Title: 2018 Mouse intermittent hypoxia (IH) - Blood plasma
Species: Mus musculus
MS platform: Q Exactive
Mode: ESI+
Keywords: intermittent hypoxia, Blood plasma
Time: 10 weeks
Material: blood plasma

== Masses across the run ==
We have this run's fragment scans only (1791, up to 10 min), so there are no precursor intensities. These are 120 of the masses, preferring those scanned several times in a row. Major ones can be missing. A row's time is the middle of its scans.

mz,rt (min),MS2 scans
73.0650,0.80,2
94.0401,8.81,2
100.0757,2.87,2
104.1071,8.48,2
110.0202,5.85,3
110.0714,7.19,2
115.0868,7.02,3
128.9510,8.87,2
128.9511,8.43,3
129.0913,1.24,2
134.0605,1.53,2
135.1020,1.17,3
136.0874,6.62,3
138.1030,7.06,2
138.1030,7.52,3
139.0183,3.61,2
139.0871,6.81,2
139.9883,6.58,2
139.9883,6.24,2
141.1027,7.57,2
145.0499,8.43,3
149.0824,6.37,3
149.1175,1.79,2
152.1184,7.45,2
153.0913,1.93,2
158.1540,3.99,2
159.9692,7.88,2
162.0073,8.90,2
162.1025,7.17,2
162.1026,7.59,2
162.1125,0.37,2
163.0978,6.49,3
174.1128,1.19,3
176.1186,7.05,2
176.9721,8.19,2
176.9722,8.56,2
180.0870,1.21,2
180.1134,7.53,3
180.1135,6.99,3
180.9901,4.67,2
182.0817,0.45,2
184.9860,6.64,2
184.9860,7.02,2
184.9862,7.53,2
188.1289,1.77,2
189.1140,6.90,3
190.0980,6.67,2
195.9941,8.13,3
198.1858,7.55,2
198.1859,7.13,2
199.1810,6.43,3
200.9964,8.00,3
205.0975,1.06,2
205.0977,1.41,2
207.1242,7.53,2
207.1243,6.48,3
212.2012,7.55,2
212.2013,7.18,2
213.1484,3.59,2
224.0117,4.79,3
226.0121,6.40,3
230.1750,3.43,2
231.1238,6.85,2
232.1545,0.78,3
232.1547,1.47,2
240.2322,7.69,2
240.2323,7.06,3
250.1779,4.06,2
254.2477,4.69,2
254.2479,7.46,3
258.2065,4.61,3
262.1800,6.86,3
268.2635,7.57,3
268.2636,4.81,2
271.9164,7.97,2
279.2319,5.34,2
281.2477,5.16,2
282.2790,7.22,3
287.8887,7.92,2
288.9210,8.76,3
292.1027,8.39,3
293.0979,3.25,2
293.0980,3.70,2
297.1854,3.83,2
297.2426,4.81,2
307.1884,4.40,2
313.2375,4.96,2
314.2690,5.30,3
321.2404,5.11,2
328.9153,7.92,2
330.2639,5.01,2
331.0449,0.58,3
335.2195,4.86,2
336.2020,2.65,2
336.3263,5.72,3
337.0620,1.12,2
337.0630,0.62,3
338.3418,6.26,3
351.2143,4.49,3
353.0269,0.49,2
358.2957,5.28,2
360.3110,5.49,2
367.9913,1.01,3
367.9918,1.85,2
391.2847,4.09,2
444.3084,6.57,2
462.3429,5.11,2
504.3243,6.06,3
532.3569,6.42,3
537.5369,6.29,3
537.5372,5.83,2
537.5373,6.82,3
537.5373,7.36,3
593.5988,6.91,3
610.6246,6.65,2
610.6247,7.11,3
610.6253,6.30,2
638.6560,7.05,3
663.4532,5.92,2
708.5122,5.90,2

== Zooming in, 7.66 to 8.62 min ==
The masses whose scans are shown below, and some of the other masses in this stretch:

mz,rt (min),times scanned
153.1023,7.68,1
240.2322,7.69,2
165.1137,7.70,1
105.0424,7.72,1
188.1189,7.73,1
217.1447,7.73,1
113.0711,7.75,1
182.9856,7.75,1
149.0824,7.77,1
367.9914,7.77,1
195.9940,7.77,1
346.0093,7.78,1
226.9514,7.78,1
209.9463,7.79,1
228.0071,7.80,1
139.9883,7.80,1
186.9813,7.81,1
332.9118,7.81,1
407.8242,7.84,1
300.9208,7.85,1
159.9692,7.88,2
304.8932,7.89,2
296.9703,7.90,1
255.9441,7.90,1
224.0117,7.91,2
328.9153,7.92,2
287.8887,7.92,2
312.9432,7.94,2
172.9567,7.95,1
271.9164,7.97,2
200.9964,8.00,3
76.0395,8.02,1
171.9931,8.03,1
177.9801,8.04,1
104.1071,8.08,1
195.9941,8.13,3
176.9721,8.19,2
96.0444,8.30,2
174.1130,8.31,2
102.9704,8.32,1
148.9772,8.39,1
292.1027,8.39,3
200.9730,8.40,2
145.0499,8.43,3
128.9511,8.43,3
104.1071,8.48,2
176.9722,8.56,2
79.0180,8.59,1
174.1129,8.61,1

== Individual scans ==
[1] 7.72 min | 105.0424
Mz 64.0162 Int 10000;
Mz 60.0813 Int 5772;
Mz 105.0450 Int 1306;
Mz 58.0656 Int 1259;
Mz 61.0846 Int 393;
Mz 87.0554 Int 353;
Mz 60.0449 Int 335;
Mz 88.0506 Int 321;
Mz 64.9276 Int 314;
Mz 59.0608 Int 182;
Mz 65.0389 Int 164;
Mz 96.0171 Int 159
Composition C4H6N2Na+; not identified further. This ion alone may not settle the call.
Peak formulas, by exact mass: 64.0162 C2H3NNa+ (loss of C2H3N)

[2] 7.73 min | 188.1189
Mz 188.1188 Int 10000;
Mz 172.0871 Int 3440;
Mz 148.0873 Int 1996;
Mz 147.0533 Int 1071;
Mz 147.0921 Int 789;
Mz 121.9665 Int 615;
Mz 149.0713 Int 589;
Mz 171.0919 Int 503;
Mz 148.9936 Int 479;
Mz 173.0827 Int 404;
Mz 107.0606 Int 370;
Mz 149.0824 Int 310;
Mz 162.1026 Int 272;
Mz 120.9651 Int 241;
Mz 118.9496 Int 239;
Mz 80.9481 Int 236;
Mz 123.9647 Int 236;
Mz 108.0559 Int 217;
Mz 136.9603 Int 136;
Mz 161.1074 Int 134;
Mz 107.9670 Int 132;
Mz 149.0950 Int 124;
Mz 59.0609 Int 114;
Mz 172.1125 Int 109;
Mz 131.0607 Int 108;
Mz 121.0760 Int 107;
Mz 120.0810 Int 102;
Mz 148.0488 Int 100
Composition C11H14N3+; not identified further. May be an in-source fragment.
Peak formulas, by exact mass: 188.1188 precursor; 172.0871 C10H10N3+ (loss of CH4); 171.0919 C11H11N2+ (loss of NH3); 162.1026 C9H12N3+ (loss of C2H2); 148.0873 C8H10N3+ (loss of C3H4); 147.0921 C9H11N2+ (loss of C2H3N); 108.0559 C5H6N3+ (loss of C6H8); 107.0606 C6H7N2+ (loss of C5H7N)

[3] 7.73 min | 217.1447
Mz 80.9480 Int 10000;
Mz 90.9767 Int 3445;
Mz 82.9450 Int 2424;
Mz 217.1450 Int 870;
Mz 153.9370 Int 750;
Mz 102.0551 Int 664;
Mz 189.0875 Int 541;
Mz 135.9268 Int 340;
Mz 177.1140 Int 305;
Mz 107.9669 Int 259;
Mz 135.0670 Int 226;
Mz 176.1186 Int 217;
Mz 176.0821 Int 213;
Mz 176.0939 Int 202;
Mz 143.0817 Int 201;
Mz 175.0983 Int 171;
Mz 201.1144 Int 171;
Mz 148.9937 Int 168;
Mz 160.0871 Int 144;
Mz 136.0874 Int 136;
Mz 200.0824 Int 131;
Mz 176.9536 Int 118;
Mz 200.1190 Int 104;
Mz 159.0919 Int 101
Best ion formula, uncertain: C12H17N4+. This ion alone may not settle the call. Some main peaks are unassigned, so the spectrum may be mixed.

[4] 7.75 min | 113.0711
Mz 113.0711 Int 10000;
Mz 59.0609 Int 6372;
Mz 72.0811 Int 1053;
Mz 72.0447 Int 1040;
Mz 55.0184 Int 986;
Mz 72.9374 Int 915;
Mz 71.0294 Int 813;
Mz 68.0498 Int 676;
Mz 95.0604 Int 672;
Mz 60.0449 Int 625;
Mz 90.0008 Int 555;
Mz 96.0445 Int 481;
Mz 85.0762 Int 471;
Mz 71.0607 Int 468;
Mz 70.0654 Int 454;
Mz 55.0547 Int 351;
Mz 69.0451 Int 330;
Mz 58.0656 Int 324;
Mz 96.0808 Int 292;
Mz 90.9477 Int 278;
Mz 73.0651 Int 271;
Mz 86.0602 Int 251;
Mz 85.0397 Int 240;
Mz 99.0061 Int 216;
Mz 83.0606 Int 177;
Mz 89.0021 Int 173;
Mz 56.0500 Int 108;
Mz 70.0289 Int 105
C5H9N2O+; most likely C5H8N2O as [M+H]+. No structure assigned.
Peak formulas, by exact mass: 113.0711 precursor; 96.0445 C5H6NO+ (loss of NH3); 95.0604 C5H7N2+ (loss of H2O); 85.0762 C4H9N2+ (loss of CO); 73.0651 C4H9O+ (loss of CN2); 72.0447 C3H6NO+ (loss of C2H3N); 71.0607 C3H7N2+ (loss of C2H2O); 70.0654 C4H8N+ (loss of HNCO); 69.0451 C3H5N2+ (loss of C2H4O); 68.0498 C4H6N+ (loss of CH3NO); 60.0449 C2H6NO+ (loss of C3H3N); 59.0609 C2H7N2+ (loss of C3H2O); 58.0656 C3H8N+ (loss of C2HNO); 55.0547 C4H7+ (loss of CH2N2O); 55.0184 C3H3O+ (loss of C2H6N2)
Ranked candidates for C5H8N2O [M+H]+: 2-methyl-4,5-dihydro-1H-pyrimidin-6-one, CC1=NCCC(=O)N1: 0.18; N-(1-aminoethylidene)prop-2-enamide, C=CC(=O)N=C(C)N: 0.04; 6-Methyl-2,3,4,5-tetrahydropyridazin-3-one, CC1=NNC(=O)CC1: 0.04; other: 0.74

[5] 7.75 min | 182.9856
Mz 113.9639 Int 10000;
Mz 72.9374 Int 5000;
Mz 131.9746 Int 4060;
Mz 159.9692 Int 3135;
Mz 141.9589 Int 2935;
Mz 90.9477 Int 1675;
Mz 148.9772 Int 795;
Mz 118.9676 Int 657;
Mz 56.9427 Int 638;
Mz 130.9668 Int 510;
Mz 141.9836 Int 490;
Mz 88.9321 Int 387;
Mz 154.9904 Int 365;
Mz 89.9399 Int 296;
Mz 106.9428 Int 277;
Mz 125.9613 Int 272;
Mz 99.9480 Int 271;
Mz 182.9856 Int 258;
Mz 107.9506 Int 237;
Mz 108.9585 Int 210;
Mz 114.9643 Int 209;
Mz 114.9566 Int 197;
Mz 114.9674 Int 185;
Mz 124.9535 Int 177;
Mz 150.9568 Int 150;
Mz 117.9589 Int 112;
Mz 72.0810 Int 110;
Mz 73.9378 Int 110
Reads as inorganic or metal-containing ion.

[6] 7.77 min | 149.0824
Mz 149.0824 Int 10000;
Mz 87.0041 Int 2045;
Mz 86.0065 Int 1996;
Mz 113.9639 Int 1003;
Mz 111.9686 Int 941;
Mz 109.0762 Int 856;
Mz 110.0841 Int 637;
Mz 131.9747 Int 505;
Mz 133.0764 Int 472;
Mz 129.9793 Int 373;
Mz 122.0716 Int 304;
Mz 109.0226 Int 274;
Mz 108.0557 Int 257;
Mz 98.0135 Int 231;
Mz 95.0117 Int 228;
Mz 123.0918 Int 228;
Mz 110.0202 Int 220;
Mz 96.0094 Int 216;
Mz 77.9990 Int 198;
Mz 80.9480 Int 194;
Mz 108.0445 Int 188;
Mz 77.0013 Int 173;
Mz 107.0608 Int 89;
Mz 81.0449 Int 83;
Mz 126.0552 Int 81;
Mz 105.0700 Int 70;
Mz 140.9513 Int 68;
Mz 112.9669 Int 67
Best ion formula, uncertain: C7H9N4+.

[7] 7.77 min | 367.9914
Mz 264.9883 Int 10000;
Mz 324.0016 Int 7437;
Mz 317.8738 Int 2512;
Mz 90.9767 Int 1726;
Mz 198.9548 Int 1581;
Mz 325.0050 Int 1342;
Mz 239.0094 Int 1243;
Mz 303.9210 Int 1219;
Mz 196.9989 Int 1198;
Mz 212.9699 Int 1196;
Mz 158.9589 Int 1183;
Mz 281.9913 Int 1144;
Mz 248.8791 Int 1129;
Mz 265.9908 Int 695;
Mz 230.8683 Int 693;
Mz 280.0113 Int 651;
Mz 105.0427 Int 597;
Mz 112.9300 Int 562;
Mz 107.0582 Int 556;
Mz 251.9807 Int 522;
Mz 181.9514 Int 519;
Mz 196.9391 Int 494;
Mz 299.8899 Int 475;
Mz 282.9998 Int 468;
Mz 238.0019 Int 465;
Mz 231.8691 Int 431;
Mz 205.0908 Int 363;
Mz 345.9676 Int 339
Likely iron adduct ion: FeC9H14NO11+. A better scan would help confirm this.

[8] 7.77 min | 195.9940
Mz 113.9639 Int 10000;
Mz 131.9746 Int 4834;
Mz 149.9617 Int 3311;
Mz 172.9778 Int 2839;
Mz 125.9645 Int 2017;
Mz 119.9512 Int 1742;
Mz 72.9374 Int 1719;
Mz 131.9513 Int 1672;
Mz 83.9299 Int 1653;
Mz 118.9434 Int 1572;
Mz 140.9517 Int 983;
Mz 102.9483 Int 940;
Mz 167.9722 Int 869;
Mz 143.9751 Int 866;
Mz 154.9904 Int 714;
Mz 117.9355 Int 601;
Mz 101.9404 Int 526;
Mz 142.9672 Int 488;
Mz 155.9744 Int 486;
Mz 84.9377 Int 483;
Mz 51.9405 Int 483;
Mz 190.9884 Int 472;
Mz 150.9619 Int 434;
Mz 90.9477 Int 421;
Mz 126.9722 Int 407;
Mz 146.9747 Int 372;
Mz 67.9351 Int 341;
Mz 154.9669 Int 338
Reads as inorganic or metal-containing ion.

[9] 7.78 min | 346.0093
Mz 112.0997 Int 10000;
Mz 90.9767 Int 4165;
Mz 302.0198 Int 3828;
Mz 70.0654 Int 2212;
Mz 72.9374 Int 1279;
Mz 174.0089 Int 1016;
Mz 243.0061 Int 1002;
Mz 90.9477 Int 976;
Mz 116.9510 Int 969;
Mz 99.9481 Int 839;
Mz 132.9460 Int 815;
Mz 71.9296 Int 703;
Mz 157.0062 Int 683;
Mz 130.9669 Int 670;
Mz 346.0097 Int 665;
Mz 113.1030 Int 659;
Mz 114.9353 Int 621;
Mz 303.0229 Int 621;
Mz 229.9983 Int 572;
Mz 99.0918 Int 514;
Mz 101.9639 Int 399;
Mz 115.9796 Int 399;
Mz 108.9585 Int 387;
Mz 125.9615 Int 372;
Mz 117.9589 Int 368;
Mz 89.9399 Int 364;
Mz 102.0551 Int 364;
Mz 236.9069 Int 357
Likely iron adduct ion: FeC10H14N2O8+. A better scan would help confirm this.

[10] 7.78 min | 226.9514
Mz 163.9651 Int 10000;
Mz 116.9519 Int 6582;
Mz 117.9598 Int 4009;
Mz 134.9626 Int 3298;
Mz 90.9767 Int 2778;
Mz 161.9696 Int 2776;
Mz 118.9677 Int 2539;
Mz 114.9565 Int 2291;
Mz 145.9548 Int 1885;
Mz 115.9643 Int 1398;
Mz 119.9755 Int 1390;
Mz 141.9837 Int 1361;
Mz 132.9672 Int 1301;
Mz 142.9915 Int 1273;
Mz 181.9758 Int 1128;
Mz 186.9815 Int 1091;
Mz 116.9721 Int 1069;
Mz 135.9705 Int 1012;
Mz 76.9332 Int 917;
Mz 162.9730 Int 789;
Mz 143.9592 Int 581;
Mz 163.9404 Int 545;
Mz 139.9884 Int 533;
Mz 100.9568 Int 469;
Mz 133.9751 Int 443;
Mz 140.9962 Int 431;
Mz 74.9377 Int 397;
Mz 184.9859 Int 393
Reads as salt cluster ion.

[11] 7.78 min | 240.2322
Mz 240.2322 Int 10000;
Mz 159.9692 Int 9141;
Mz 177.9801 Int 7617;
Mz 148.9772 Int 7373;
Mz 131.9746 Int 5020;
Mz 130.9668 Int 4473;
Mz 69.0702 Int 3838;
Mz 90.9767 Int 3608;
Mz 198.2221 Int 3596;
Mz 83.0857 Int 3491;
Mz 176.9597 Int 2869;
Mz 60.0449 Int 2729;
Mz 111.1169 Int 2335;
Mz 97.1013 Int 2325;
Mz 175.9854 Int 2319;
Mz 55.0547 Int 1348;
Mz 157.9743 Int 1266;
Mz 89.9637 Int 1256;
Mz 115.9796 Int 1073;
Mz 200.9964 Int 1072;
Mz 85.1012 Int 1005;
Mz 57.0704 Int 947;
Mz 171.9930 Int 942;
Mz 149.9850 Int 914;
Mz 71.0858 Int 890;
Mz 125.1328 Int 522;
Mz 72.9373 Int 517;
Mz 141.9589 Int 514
Composition C15H30NO+; not identified further. A better scan would help confirm this. Some main peaks are unassigned, so the spectrum may be mixed.

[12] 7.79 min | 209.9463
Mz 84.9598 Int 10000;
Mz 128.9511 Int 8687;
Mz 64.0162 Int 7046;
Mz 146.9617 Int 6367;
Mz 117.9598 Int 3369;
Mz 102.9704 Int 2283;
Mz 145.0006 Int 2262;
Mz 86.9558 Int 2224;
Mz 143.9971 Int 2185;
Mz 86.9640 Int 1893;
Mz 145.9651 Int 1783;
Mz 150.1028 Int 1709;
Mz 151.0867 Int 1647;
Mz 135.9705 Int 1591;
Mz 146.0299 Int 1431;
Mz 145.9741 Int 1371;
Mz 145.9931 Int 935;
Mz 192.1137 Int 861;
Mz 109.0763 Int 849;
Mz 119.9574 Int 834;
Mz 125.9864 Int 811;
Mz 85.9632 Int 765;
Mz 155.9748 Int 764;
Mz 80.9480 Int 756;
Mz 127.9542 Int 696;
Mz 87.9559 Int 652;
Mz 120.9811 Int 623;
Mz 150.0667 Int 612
Reads as inorganic or metal-containing ion. A better scan would help confirm this.

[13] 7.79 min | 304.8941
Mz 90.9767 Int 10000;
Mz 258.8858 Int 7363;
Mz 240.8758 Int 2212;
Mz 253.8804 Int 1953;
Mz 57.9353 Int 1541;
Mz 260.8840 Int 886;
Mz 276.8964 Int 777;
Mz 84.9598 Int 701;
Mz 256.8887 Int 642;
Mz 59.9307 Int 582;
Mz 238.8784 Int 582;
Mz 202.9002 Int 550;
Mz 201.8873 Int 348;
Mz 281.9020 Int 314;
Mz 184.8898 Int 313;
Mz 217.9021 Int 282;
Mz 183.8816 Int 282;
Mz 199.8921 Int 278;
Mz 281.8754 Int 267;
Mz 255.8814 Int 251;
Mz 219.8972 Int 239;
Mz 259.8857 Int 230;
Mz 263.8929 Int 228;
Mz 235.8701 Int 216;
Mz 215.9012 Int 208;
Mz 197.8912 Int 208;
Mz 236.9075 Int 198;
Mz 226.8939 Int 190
Reads as inorganic or metal-containing ion.

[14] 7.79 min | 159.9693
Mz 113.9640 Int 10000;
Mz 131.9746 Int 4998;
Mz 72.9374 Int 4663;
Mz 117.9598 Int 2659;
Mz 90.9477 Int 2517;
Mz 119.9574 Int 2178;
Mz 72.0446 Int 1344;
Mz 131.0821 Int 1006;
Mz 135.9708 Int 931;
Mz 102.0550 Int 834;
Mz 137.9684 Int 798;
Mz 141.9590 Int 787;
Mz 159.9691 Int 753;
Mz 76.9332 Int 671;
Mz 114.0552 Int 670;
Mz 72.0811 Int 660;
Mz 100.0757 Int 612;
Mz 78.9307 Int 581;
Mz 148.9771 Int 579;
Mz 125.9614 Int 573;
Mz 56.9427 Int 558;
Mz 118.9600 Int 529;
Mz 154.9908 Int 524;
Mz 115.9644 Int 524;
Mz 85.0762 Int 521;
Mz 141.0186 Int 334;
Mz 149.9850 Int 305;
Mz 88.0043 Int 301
Reads as inorganic or metal-containing ion.

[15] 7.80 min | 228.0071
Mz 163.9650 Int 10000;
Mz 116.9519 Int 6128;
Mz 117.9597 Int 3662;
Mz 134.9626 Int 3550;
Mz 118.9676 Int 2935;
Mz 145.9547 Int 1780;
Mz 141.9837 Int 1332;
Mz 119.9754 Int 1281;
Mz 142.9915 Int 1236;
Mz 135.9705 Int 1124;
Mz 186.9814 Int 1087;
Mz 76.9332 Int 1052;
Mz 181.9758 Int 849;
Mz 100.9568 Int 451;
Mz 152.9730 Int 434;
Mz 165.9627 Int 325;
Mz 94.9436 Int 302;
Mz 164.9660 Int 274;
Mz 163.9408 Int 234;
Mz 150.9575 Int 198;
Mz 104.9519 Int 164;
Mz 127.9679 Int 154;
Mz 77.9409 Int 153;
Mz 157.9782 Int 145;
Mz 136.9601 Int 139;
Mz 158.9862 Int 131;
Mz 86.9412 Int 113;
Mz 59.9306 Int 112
Reads as inorganic or metal-containing ion.

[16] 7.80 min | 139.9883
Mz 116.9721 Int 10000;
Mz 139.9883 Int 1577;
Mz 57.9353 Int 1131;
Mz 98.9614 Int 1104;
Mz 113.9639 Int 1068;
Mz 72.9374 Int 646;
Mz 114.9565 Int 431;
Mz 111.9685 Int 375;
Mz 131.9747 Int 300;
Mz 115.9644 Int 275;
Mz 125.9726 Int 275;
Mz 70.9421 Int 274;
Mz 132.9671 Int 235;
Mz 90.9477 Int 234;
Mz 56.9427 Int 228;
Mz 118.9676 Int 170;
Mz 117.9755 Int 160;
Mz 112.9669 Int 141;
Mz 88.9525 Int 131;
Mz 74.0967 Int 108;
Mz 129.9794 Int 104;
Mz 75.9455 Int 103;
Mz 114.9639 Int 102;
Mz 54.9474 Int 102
Reads as inorganic or metal-containing ion.

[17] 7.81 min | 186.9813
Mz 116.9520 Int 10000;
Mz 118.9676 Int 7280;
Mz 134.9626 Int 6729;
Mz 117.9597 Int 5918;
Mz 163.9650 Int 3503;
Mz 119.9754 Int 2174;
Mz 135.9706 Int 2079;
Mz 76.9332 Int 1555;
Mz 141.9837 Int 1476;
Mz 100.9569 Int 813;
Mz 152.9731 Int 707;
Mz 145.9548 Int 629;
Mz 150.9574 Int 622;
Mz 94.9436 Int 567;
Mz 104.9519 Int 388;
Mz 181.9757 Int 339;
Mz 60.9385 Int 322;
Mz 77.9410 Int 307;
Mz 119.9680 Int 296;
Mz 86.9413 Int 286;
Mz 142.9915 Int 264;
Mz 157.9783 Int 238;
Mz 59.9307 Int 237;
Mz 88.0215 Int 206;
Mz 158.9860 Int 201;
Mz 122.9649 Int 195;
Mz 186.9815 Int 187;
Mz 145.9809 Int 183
Reads as inorganic or metal-containing ion.

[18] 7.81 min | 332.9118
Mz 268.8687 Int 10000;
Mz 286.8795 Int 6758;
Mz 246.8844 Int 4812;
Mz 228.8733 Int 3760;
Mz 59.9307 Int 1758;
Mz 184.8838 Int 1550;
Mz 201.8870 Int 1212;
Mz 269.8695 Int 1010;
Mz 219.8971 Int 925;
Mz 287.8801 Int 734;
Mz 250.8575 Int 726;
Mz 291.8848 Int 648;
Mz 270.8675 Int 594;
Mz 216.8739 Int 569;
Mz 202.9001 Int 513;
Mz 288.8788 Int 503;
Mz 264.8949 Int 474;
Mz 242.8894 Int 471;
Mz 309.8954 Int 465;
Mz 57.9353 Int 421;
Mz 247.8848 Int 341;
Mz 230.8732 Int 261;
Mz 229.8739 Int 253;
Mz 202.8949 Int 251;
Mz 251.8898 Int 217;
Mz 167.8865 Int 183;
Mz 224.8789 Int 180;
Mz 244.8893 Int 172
Reads as inorganic or metal-containing ion.

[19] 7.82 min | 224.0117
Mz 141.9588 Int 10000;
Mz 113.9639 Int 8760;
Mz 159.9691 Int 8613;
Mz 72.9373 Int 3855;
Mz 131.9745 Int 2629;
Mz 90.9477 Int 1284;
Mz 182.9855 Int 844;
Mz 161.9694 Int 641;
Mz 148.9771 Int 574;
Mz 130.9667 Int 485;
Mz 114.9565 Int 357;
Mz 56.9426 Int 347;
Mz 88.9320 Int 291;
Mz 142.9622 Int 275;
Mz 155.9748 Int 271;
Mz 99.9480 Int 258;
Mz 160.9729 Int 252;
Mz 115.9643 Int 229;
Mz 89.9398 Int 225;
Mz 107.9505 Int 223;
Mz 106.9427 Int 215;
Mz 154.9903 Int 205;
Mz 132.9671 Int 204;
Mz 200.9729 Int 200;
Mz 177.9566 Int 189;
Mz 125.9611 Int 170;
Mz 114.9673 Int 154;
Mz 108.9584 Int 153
Reads as inorganic or metal-containing ion.

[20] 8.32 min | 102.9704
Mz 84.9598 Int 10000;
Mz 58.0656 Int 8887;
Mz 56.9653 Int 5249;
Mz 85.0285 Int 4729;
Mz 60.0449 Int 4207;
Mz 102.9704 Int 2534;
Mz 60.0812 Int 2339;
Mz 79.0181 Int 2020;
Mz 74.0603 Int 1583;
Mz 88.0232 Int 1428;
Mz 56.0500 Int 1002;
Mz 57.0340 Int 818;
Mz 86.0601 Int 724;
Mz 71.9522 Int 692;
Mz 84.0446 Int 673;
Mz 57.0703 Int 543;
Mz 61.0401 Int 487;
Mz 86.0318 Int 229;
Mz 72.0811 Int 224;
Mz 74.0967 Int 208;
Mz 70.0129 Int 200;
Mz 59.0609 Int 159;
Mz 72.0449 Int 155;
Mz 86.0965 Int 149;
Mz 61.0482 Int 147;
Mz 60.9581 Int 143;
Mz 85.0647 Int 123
Neutral losses: H2O to 84.9598, CH2O2 to 56.9653. Formula: undetermined. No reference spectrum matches.

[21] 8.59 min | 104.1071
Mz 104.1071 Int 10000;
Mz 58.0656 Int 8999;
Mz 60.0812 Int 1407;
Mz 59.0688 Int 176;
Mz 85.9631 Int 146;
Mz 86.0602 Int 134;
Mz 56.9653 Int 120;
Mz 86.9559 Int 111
Composition C5H14NO+; not identified further.
Peak formulas, by exact mass: 104.1071 precursor; 60.0812 C3H10N+ (loss of C2H4O); 58.0656 C3H8N+ (loss of C2H6O)

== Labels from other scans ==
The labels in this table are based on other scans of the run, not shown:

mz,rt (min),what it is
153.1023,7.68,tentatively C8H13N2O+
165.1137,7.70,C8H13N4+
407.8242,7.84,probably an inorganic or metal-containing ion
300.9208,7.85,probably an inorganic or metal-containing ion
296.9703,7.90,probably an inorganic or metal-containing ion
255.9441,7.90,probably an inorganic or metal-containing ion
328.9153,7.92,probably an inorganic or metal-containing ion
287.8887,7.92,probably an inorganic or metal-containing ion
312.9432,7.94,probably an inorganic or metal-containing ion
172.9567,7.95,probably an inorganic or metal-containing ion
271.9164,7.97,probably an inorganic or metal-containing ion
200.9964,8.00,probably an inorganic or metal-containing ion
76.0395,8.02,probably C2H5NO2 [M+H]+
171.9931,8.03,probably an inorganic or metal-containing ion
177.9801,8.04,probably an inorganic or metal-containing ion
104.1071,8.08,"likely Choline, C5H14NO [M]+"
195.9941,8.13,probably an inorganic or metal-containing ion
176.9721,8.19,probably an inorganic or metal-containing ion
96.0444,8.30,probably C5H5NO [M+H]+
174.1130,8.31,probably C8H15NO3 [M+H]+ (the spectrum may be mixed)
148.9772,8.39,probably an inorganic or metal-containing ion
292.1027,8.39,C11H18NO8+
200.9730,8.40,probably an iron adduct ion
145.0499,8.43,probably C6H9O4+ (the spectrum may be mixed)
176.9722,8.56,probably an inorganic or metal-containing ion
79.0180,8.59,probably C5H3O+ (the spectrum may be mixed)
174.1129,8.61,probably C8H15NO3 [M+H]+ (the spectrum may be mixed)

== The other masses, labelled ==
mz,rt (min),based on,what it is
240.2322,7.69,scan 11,probably C15H30NO+ (the spectrum may be mixed)
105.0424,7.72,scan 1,probably C4H6N2Na+
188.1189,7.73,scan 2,probably C11H14N3+
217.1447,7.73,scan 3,tentatively C12H17N4+ (the spectrum may be mixed)
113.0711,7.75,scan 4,probably C5H8N2O [M+H]+
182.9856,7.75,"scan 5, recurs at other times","probably an inorganic or metal-containing ion (perhaps background, or a peak's tail)"
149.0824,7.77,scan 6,tentatively C7H9N4+
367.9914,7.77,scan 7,probably an iron adduct ion
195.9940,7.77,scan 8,probably an inorganic or metal-containing ion
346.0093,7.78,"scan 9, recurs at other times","probably an iron adduct ion (perhaps background, or a peak's tail)"
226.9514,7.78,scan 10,probably a salt cluster ion
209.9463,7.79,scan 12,probably an inorganic or metal-containing ion
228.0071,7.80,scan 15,probably an inorganic or metal-containing ion
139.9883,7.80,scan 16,probably an inorganic or metal-containing ion
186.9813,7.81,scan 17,probably an inorganic or metal-containing ion
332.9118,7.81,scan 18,probably an inorganic or metal-containing ion
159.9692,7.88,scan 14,probably an inorganic or metal-containing ion
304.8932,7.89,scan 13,probably an inorganic or metal-containing ion
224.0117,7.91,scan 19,probably an inorganic or metal-containing ion
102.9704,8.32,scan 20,unknown
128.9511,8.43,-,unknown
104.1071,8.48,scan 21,C5H14NO+